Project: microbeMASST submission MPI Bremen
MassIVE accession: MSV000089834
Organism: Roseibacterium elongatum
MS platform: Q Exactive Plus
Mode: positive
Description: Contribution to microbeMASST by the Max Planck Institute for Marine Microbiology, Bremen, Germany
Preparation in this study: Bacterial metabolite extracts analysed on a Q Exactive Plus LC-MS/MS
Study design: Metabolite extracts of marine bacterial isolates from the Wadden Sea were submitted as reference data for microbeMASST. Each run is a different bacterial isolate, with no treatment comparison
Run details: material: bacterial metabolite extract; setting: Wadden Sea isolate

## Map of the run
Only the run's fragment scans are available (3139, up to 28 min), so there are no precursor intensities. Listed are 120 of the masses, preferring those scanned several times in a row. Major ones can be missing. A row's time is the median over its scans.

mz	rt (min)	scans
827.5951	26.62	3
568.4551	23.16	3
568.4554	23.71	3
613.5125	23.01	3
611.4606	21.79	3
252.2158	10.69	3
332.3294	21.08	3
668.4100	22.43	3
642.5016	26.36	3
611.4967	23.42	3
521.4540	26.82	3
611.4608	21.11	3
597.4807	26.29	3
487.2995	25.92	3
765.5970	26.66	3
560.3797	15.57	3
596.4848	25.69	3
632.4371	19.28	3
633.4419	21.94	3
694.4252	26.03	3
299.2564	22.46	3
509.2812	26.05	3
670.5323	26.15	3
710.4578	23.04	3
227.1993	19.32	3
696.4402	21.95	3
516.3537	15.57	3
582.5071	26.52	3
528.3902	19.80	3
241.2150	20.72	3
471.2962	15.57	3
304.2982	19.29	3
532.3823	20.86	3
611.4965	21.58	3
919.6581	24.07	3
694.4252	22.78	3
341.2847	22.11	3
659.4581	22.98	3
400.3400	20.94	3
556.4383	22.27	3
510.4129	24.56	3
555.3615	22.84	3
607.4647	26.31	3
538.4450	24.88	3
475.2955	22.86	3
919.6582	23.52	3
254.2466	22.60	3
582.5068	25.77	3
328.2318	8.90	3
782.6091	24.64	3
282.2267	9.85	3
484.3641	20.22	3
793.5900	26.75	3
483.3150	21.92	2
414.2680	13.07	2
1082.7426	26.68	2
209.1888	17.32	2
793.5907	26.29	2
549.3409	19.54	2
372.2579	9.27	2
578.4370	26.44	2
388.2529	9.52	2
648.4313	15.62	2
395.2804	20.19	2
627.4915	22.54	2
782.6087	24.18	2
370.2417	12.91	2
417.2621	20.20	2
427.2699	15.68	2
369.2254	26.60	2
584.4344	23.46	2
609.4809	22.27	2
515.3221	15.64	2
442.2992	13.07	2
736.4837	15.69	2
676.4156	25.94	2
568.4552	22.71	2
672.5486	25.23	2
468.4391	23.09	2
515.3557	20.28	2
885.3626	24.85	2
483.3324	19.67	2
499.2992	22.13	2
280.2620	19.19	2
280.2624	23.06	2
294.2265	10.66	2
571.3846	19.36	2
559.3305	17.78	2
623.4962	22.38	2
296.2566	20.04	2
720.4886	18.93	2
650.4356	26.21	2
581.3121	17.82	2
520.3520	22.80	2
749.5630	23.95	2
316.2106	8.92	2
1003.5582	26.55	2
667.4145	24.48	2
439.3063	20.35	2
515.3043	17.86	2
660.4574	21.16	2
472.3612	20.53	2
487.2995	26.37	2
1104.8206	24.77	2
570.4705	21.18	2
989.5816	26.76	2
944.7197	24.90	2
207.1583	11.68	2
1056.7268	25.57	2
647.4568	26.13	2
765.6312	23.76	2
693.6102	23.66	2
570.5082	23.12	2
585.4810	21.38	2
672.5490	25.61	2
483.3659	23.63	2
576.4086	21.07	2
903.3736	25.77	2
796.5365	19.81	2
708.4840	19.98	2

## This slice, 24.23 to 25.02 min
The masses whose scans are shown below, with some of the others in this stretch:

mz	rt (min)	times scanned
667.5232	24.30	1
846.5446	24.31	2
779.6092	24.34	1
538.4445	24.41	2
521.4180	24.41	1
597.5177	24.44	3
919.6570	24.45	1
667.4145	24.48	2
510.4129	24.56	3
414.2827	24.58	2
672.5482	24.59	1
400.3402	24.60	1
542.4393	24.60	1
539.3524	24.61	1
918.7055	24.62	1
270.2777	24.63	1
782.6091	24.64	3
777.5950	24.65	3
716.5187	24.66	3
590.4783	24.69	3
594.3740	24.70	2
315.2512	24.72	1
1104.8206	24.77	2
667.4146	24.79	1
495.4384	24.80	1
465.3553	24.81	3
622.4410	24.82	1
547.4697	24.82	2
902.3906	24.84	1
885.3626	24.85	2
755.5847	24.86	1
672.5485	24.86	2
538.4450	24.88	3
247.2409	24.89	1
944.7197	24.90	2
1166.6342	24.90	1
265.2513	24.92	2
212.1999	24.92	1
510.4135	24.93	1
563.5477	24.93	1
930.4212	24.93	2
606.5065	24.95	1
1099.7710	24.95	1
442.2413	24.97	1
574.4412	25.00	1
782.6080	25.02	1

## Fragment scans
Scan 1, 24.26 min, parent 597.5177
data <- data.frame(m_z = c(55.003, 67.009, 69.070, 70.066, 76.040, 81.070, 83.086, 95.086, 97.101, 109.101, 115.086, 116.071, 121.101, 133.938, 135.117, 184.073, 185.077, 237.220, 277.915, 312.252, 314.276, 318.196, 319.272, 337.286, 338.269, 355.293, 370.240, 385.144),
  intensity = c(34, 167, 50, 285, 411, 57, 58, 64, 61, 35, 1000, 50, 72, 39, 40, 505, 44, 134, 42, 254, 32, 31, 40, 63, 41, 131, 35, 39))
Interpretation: Low-mass fragments fit 121.101 C9H13+, 116.071 C5H10NO2+, 115.086 C5H11N2O+, 97.101 C7H13+, 95.086 C7H11+, 83.086 C6H11+, 81.070 C6H9+, 76.040 C2H6NO2+, 70.066 C4H8N+. Formula: undetermined. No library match.

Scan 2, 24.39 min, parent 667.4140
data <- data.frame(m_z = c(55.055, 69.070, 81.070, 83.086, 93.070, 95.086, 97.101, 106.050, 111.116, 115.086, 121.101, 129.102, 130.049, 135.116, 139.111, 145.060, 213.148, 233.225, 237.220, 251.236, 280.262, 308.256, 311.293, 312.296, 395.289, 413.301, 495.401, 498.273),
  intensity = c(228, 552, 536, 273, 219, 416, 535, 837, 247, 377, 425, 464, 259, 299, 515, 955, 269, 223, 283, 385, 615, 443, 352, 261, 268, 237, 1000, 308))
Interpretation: Low-mass fragments fit 145.060 C5H9N2O3+, 139.111 C9H15O+, 135.116 C10H15+, 130.049 C5H8NO3+, 129.102 C6H13N2O+, 121.101 C9H13+, 115.086 C5H11N2O+, 111.116 C8H15+, 106.050 C3H8NO3+, 97.101 C7H13+, 95.086 C7H11+, 93.070 C7H9+, 83.086 C6H11+, 81.070 C6H9+, 69.070 C5H9+, 55.055 C4H7+. Formula: undetermined. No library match.

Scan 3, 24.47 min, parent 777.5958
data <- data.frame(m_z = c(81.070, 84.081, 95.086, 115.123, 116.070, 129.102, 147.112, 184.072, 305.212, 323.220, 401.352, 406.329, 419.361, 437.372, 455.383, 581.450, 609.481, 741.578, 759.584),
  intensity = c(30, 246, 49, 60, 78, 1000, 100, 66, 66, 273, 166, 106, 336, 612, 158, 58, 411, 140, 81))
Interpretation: Mass differences fit 2 H2O to 741.578. Low-mass fragments fit 147.112 C6H15N2O2+, 129.102 C6H13N2O+, 116.070 C5H10NO2+, 115.123 C6H15N2+, 84.081 C5H10N+. Formula: undetermined. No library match.

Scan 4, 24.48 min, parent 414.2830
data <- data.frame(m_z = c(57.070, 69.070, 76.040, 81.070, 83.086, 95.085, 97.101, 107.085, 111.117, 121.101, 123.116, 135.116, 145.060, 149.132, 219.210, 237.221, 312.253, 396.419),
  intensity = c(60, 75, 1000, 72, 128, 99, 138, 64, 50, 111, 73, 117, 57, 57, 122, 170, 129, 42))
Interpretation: Ion C22H40NO6+, likely [M+H]+ of C22H39NO6; structure open. Confidence 0.96. Class: Carboxylic acids and derivatives.
Peak formulas, by exact mass: m/z 57.070 C4H9+; m/z 69.070 C5H9+; m/z 76.040 C2H6NO2+; m/z 81.070 C6H9+; m/z 83.086 C6H11+; m/z 95.085 C7H11+; m/z 97.101 C7H13+; m/z 107.085 C8H11+; m/z 111.117 C8H15+; m/z 121.101 C9H13+; m/z 135.116 C10H15+; m/z 149.132 C11H17+; m/z 219.210 C16H27+ (C6H13NO6 lost); m/z 237.221 C16H29O+ (C6H11NO5 lost); m/z 312.253 C18H34NO3+ (C4H6O3 lost)

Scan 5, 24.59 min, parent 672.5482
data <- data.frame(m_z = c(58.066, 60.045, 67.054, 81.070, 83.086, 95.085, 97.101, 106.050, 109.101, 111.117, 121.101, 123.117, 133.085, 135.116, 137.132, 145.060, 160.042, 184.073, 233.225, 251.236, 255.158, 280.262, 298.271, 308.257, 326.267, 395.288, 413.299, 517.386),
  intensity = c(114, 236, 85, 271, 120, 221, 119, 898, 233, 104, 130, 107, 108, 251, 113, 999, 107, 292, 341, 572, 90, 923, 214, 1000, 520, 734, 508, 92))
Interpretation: [M+NH4]+ of C37H70N2O7; a weak lead is CC(C)CCCCCCCCCCCC(=O)OC(CCCCCCCCCCCC(C)C)CC(=O)NCC(=O)NC(CO)C(=O)O or something close to it. Confidence 0.52. Class: Carboxylic acids and derivatives.
Structure candidates for C37H70N2O7 [M+NH4]+, most likely first: CC(C)CCCCCCCCCCCC(=O)OC(CCCCCCCCCCCC(C)C)CC(=O)NCC(=O)NC(CO)C(=O)O 0.20; other 0.80
Peak formulas, by exact mass: m/z 58.066 C3H8N+; m/z 60.045 C2H6NO+; m/z 67.054 C5H7+; m/z 81.070 C6H9+; m/z 83.086 C6H11+; m/z 95.085 C7H11+; m/z 97.101 C7H13+; m/z 106.050 C3H8NO3+; m/z 109.101 C8H13+; m/z 111.117 C8H15+; m/z 121.101 C9H13+; m/z 135.116 C10H15+; m/z 137.132 C10H17+; m/z 145.060 C5H9N2O3+; m/z 233.225 C17H29+; m/z 251.236 C17H31O+; m/z 255.158 C14H23O4+; m/z 280.262 C18H34NO+; m/z 308.257 C19H34NO2+; m/z 413.299 C22H41N2O5+; m/z 517.386 C27H53N2O7+ (C10H21N lost)

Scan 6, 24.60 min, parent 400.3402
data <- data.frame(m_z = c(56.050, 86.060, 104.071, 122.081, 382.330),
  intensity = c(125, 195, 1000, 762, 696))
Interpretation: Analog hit: FA 19:1 amide of threonine | [M+H]+ | delta +2.0157 | +H2. So [M+H]+ of C23H45NO4. Treat the relationship as a lead only.
Peak formulas, by exact mass: m/z 86.060 C4H8NO+; m/z 104.071 C4H10NO2+; m/z 122.081 C4H12NO3+; m/z 382.330 C23H44NO3+ (H2O lost)

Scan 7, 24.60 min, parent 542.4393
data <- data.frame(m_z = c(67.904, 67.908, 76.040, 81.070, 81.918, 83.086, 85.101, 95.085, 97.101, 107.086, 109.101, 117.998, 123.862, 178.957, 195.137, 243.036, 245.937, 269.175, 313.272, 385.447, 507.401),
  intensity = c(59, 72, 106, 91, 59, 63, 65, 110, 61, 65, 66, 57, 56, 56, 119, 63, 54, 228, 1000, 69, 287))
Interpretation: Low-mass fragments fit 109.101 C8H13+, 107.086 C8H11+, 97.101 C7H13+, 95.085 C7H11+, 85.101 C6H13+, 83.086 C6H11+, 81.070 C6H9+, 76.040 C2H6NO2+. Formula: undetermined. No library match.

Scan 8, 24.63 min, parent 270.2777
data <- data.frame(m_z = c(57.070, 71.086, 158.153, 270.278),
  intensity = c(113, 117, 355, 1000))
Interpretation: Ion C17H36NO+, likely [M+H]+ of C17H35NO; structure open. Confidence 0.97.
Structure candidates for C17H35NO [M+H]+, most likely first: N,N-bis(2-ethylhexyl)formamide, CCCCC(CC)CN(C=O)CC(CC)CCCC 0.28; N,N-dioctylformamide, CCCCCCCCN(C=O)CCCCCCCC 0.06; N-octylnonanamide, CCCCCCCCNC(=O)CCCCCCCC 0.04; other 0.62
Peak formulas, by exact mass: m/z 57.070 C4H9+; m/z 71.086 C5H11+ (C12H25NO lost); m/z 158.153 C9H20NO+ (C8H16 lost); m/z 270.278 precursor

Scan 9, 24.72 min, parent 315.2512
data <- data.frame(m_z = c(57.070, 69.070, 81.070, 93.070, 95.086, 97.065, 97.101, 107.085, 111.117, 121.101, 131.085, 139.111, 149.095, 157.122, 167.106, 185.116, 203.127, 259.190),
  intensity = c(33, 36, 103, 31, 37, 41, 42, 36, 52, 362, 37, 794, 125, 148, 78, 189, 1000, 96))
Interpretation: Neutral formula C18H34O4 ([M+H]+); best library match Dibutyl sebacate, SMILES CCCCOC(=O)CCCCCCCCC(=O)OCCCC.
Peak formulas, by exact mass: m/z 57.070 C4H9+; m/z 69.070 C5H9+; m/z 81.070 C6H9+; m/z 93.070 C7H9+; m/z 95.086 C7H11+; m/z 97.065 C6H9O+; m/z 97.101 C7H13+; m/z 107.085 C8H11+; m/z 111.117 C8H15+; m/z 121.101 C9H13+; m/z 131.085 C10H11+; m/z 139.111 C9H15O+ (C9H20O3 lost); m/z 149.095 C10H13O+; m/z 157.122 C9H17O2+ (C9H18O2 lost); m/z 167.106 C10H15O2+; m/z 185.116 C10H17O3+ (C8H18O lost); m/z 203.127 C10H19O4+ (C8H16 lost); m/z 259.190 C14H27O4+ (C4H8 lost)

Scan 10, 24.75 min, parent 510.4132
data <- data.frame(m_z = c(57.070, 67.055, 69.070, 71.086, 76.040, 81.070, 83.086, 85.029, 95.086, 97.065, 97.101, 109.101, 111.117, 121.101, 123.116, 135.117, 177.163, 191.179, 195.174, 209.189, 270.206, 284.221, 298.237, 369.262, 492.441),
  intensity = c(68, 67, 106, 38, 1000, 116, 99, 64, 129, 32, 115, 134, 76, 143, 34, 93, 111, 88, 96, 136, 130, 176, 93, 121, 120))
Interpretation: Ion formula C30H56NO5+; adduct and structure open. Confidence 0.99. Class: Carboxylic acids and derivatives.
Peak formulas, by exact mass: m/z 57.070 C4H9+; m/z 67.055 C5H7+; m/z 69.070 C5H9+; m/z 76.040 C2H6NO2+; m/z 81.070 C6H9+; m/z 83.086 C6H11+; m/z 85.029 C4H5O2+; m/z 95.086 C7H11+; m/z 97.101 C7H13+; m/z 109.101 C8H13+; m/z 111.117 C8H15+; m/z 121.101 C9H13+; m/z 135.117 C10H15+; m/z 177.163 C13H21+; m/z 191.179 C14H23+; m/z 195.174 C13H23O+; m/z 209.189 C14H25O+; m/z 270.206 C15H28NO3+; m/z 284.221 C16H30NO3+; m/z 298.237 C17H32NO3+; m/z 369.262 C21H37O5+ (C9H19N lost)

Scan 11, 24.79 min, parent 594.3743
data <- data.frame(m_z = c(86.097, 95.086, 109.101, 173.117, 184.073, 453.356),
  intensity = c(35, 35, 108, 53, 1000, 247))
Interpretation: Ion formula C29H57NO9P+; adduct and structure open. Confidence 1.00.
Peak formulas, by exact mass: m/z 109.101 C8H13+; m/z 173.117 C9H17O3+; m/z 184.073 C5H15NO4P+; m/z 453.356 C27H49O5+ (C2H8NO4P lost)

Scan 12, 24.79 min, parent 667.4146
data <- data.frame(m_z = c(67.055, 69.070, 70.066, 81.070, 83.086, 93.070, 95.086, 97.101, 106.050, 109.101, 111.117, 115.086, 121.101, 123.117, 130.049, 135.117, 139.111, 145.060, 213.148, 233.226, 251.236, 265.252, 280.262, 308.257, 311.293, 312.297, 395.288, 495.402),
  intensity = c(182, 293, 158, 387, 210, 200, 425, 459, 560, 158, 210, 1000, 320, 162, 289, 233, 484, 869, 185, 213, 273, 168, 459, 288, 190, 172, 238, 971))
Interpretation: Low-mass fragments fit 145.060 C5H9N2O3+, 135.117 C10H15+, 130.049 C5H8NO3+, 121.101 C9H13+, 115.086 C5H11N2O+, 111.117 C8H15+, 109.101 C8H13+, 106.050 C3H8NO3+, 97.101 C7H13+, 95.086 C7H11+, 93.070 C7H9+, 83.086 C6H11+, 81.070 C6H9+, 70.066 C4H8N+, 69.070 C5H9+, 67.055 C5H7+. Formula: undetermined. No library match.

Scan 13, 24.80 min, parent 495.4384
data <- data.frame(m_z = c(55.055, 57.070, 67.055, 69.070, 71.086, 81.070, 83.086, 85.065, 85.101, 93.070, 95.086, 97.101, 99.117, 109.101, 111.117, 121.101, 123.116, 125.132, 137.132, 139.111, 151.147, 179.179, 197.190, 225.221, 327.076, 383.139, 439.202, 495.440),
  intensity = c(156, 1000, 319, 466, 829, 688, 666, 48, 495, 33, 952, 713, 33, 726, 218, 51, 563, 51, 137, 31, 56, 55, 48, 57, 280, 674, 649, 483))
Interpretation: Ion C31H59O4+, likely [M+H-H2O]+ of C31H60O5; structure open. Confidence 0.97. Class: Glycerolipids.
Peak formulas, by exact mass: m/z 55.055 C4H7+; m/z 57.070 C4H9+; m/z 67.055 C5H7+; m/z 69.070 C5H9+; m/z 71.086 C5H11+; m/z 81.070 C6H9+; m/z 83.086 C6H11+; m/z 85.065 C5H9O+; m/z 85.101 C6H13+; m/z 95.086 C7H11+; m/z 97.101 C7H13+; m/z 109.101 C8H13+; m/z 111.117 C8H15+; m/z 121.101 C9H13+; m/z 125.132 C9H17+; m/z 137.132 C10H17+; m/z 151.147 C11H19+; m/z 179.179 C13H23+; m/z 197.190 C13H25O+; m/z 225.221 C15H29O+; m/z 495.440 precursor

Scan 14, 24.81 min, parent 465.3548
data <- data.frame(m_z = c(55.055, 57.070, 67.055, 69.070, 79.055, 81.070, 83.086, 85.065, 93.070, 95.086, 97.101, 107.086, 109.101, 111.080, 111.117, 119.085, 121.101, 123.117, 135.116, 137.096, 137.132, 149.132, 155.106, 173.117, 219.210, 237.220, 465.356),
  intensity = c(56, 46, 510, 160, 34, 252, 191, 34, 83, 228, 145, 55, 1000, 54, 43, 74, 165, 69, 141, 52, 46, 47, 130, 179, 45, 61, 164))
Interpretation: Precursor ion composition C28H49O5+; no structure assigned.
Peak formulas, by exact mass: m/z 55.055 C4H7+; m/z 57.070 C4H9+; m/z 67.055 C5H7+; m/z 69.070 C5H9+; m/z 81.070 C6H9+; m/z 83.086 C6H11+; m/z 93.070 C7H9+; m/z 95.086 C7H11+; m/z 97.101 C7H13+; m/z 107.086 C8H11+; m/z 109.101 C8H13+; m/z 111.080 C7H11O+; m/z 111.117 C8H15+; m/z 119.085 C9H11+; m/z 121.101 C9H13+; m/z 135.116 C10H15+; m/z 137.096 C9H13O+; m/z 137.132 C10H17+; m/z 149.132 C11H17+; m/z 155.106 C9H15O2+; m/z 173.117 C9H17O3+; m/z 219.210 C16H27+; m/z 237.220 C16H29O+; m/z 465.356 precursor

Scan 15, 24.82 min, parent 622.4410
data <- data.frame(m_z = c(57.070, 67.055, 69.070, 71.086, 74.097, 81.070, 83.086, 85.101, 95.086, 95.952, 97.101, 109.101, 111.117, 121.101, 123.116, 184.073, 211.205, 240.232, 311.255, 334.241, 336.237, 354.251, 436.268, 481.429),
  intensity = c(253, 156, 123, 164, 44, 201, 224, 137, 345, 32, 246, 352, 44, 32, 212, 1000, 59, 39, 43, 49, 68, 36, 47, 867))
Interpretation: Ion formula C32H65NO8P+; adduct and structure open. Confidence 1.00. Class: Glycerophospholipids.
Peak formulas, by exact mass: m/z 57.070 C4H9+; m/z 67.055 C5H7+; m/z 69.070 C5H9+; m/z 71.086 C5H11+; m/z 74.097 C4H12N+; m/z 81.070 C6H9+; m/z 83.086 C6H11+; m/z 85.101 C6H13+; m/z 95.086 C7H11+; m/z 97.101 C7H13+; m/z 109.101 C8H13+; m/z 111.117 C8H15+; m/z 184.073 C5H15NO4P+; m/z 211.205 C14H27O+

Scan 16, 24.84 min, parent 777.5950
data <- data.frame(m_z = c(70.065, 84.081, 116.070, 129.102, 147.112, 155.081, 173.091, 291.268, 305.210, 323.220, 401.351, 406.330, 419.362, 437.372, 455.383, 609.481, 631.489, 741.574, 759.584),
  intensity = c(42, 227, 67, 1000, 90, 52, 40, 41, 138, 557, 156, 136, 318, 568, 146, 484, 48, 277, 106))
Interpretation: Low-mass fragments fit 147.112 C6H15N2O2+, 129.102 C6H13N2O+, 116.070 C5H10NO2+, 84.081 C5H10N+. Formula: undetermined. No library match.

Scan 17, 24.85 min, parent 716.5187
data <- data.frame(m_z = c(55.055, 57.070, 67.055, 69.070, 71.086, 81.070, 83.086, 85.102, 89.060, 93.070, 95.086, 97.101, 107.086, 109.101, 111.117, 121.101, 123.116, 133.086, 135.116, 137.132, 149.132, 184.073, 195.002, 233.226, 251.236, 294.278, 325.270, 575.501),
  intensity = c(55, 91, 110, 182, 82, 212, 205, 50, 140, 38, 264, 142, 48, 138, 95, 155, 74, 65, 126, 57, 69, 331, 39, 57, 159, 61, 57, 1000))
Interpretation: Ion formula C39H75NO8P+; adduct and structure open. Confidence 1.00. Class: Glycerophospholipids.
Peak formulas, by exact mass: m/z 55.055 C4H7+; m/z 57.070 C4H9+; m/z 67.055 C5H7+; m/z 69.070 C5H9+; m/z 71.086 C5H11+; m/z 81.070 C6H9+; m/z 83.086 C6H11+; m/z 85.102 C6H13+; m/z 95.086 C7H11+; m/z 97.101 C7H13+; m/z 107.086 C8H11+; m/z 109.101 C8H13+; m/z 111.117 C8H15+; m/z 121.101 C9H13+; m/z 135.116 C10H15+; m/z 137.132 C10H17+; m/z 149.132 C11H17+; m/z 184.073 C5H15NO4P+; m/z 233.226 C17H29+; m/z 251.236 C17H31O+; m/z 294.278 C19H36NO+; m/z 575.501 C37H67O4+ (C2H8NO4P lost)

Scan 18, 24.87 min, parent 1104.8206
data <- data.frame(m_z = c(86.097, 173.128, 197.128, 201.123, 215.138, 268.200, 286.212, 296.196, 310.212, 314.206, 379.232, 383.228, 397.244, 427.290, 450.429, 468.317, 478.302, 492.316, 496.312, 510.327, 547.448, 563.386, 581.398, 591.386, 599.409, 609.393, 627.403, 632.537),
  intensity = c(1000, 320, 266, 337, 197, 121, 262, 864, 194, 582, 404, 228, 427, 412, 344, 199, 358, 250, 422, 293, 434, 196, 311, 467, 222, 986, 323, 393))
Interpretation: Low-mass fragments fit 173.128 C8H17N2O2+, 86.097 C5H12N+. Formula: undetermined. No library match.

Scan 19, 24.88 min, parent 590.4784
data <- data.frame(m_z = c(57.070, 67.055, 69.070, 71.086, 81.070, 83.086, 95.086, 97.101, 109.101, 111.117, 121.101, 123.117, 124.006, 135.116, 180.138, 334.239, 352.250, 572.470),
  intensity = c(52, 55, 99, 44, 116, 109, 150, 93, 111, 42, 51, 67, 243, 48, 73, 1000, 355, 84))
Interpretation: Ion C33H68NO5S+, likely [M+H]+ of C33H67NO5S; structure open. Confidence 0.96. Class: Fatty Acyls.
Structure candidates for C33H67NO5S [M+H]+, most likely first: 2-(hexadecanoylamino)-3-hydroxyheptadecane-1-sulfonic acid, CCCCCCCCCCCCCCCC(=O)NC(CS(=O)(=O)O)C(O)CCCCCCCCCCCCCC 0.13; CC(C)CCCCCCCCCCCCC(=O)NC(CS(=O)(=O)O)C(O)CCCCCCCCCCCC(C)C (in silico) 0.03; other 0.84
Peak formulas, by exact mass: m/z 57.070 C4H9+; m/z 67.055 C5H7+; m/z 69.070 C5H9+; m/z 71.086 C5H11+; m/z 81.070 C6H9+; m/z 83.086 C6H11+; m/z 95.086 C7H11+; m/z 97.101 C7H13+; m/z 109.101 C8H13+; m/z 111.117 C8H15+; m/z 121.101 C9H13+; m/z 124.006 C2H6NO3S+; m/z 135.116 C10H15+; m/z 180.138 C11H18NO+; m/z 334.239 C17H36NO3S+; m/z 352.250 C17H38NO4S+; m/z 572.470 C33H66NO4S+ (H2O lost)

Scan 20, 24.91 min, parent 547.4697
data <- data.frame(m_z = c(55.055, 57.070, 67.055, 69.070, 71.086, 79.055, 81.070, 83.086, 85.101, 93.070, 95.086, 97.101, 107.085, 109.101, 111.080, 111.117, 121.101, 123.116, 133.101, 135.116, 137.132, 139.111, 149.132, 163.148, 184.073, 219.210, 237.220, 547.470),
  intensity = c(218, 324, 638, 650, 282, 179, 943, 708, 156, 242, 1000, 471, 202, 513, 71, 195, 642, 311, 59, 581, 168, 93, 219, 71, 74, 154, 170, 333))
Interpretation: Ion C35H63O4+, likely [M+H-H2O]+ of C35H64O5; structure open. Confidence 0.95.
Peak formulas, by exact mass: m/z 55.055 C4H7+; m/z 57.070 C4H9+; m/z 67.055 C5H7+; m/z 69.070 C5H9+; m/z 71.086 C5H11+; m/z 79.055 C6H7+; m/z 81.070 C6H9+; m/z 83.086 C6H11+; m/z 85.101 C6H13+; m/z 93.070 C7H9+; m/z 95.086 C7H11+; m/z 97.101 C7H13+; m/z 107.085 C8H11+; m/z 109.101 C8H13+; m/z 111.080 C7H11O+; m/z 111.117 C8H15+; m/z 121.101 C9H13+; m/z 133.101 C10H13+; m/z 135.116 C10H15+; m/z 137.132 C10H17+; m/z 139.111 C9H15O+; m/z 149.132 C11H17+; m/z 163.148 C12H19+; m/z 219.210 C16H27+; m/z 237.220 C16H29O+; m/z 547.470 precursor

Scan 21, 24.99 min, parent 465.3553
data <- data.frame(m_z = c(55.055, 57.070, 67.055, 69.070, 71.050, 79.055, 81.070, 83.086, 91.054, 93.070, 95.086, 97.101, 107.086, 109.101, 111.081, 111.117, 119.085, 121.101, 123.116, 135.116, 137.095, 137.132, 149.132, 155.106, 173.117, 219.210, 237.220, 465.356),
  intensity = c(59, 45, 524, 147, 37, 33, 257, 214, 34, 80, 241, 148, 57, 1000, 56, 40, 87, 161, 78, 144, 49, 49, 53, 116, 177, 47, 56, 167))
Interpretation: Formula only (level 4): ion C28H49O5+; adduct uncertain.
Peak formulas, by exact mass: m/z 55.055 C4H7+; m/z 57.070 C4H9+; m/z 67.055 C5H7+; m/z 69.070 C5H9+; m/z 81.070 C6H9+; m/z 83.086 C6H11+; m/z 93.070 C7H9+; m/z 95.086 C7H11+; m/z 97.101 C7H13+; m/z 107.086 C8H11+; m/z 109.101 C8H13+; m/z 111.081 C7H11O+; m/z 119.085 C9H11+; m/z 121.101 C9H13+; m/z 135.116 C10H15+; m/z 137.095 C9H13O+; m/z 137.132 C10H17+; m/z 149.132 C11H17+; m/z 155.106 C9H15O2+; m/z 173.117 C9H17O3+; m/z 219.210 C16H27+; m/z 237.220 C16H29O+; m/z 465.356 precursor

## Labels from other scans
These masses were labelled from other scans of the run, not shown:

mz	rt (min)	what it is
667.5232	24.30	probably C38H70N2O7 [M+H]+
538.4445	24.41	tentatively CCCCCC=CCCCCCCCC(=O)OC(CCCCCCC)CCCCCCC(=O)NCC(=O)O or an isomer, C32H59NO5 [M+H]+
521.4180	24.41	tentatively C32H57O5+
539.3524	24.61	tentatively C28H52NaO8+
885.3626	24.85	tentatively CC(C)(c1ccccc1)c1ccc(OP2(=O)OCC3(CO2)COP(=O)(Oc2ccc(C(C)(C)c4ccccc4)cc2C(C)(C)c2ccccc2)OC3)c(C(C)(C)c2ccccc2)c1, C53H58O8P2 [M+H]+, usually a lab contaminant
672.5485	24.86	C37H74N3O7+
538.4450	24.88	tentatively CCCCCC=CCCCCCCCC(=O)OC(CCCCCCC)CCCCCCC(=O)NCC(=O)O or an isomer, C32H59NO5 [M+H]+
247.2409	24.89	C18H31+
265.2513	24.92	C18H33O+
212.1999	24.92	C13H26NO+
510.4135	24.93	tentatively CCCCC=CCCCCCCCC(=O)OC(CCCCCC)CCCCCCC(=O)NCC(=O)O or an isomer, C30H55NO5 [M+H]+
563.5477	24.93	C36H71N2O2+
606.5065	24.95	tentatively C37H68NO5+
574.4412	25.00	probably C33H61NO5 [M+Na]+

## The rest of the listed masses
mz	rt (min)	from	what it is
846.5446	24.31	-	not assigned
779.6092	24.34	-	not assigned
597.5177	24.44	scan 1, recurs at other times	not assigned (perhaps background, or a peak's tail)
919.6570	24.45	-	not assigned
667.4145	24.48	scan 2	not assigned
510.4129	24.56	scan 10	C30H56NO5+
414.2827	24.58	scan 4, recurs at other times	probably C22H39NO6 [M+H]+ (perhaps background, or a peak's tail)
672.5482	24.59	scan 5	tentatively CC(C)CCCCCCCCCCCC(=O)OC(CCCCCCCCCCCC(C)C)CC(=O)NCC(=O)NC(CO)C(=O)O or an isomer, C37H70N2O7 [M+NH4]+
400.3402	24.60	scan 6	probably C23H45NO4 [M+H]+
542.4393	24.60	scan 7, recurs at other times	not assigned (perhaps background, or a peak's tail)
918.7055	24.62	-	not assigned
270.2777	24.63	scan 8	probably C17H35NO [M+H]+
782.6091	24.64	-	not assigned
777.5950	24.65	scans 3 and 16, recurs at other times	not assigned (perhaps background, or a peak's tail)
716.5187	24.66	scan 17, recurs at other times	C39H75NO8P+ (perhaps background, or a peak's tail)
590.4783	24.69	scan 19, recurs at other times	probably C33H67NO5S [M+H]+ (perhaps background, or a peak's tail)
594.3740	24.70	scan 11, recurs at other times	C29H57NO9P+ (perhaps background, or a peak's tail)
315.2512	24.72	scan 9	putatively Dibutyl sebacate, C18H34O4 [M+H]+, usually a lab contaminant
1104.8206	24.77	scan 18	not assigned
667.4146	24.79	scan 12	not assigned
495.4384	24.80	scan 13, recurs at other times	probably C31H60O5 [M+H-H2O]+ (perhaps background, or a peak's tail)
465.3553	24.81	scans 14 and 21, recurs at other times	C28H49O5+ (perhaps background, or a peak's tail)
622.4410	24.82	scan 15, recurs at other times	C32H65NO8P+ (perhaps background, or a peak's tail)
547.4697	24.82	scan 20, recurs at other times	probably C35H64O5 [M+H-H2O]+ (perhaps background, or a peak's tail)
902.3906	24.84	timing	probably [M+NH4]+ of the molecule that gives 885.3626 (C53H58O8P2), usually a lab contaminant
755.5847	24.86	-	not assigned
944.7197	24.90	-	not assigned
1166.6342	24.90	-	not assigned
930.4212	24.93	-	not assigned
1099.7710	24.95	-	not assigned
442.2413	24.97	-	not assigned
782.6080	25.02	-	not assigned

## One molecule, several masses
- At 24.85 min, 2 masses probably come from one molecule, tentatively CC(C)(c1ccccc1)c1ccc(OP2(=O)OCC3(CO2)COP(=O)(Oc2ccc(C(C)(C)c4ccccc4)cc2C(C)(C)c2ccccc2)OC3)c(C(C)(C)c2ccccc2)c1 (C53H58O8P2), usually a lab contaminant: 885.3626 [M+H]+ and 902.3906 [M+NH4]+.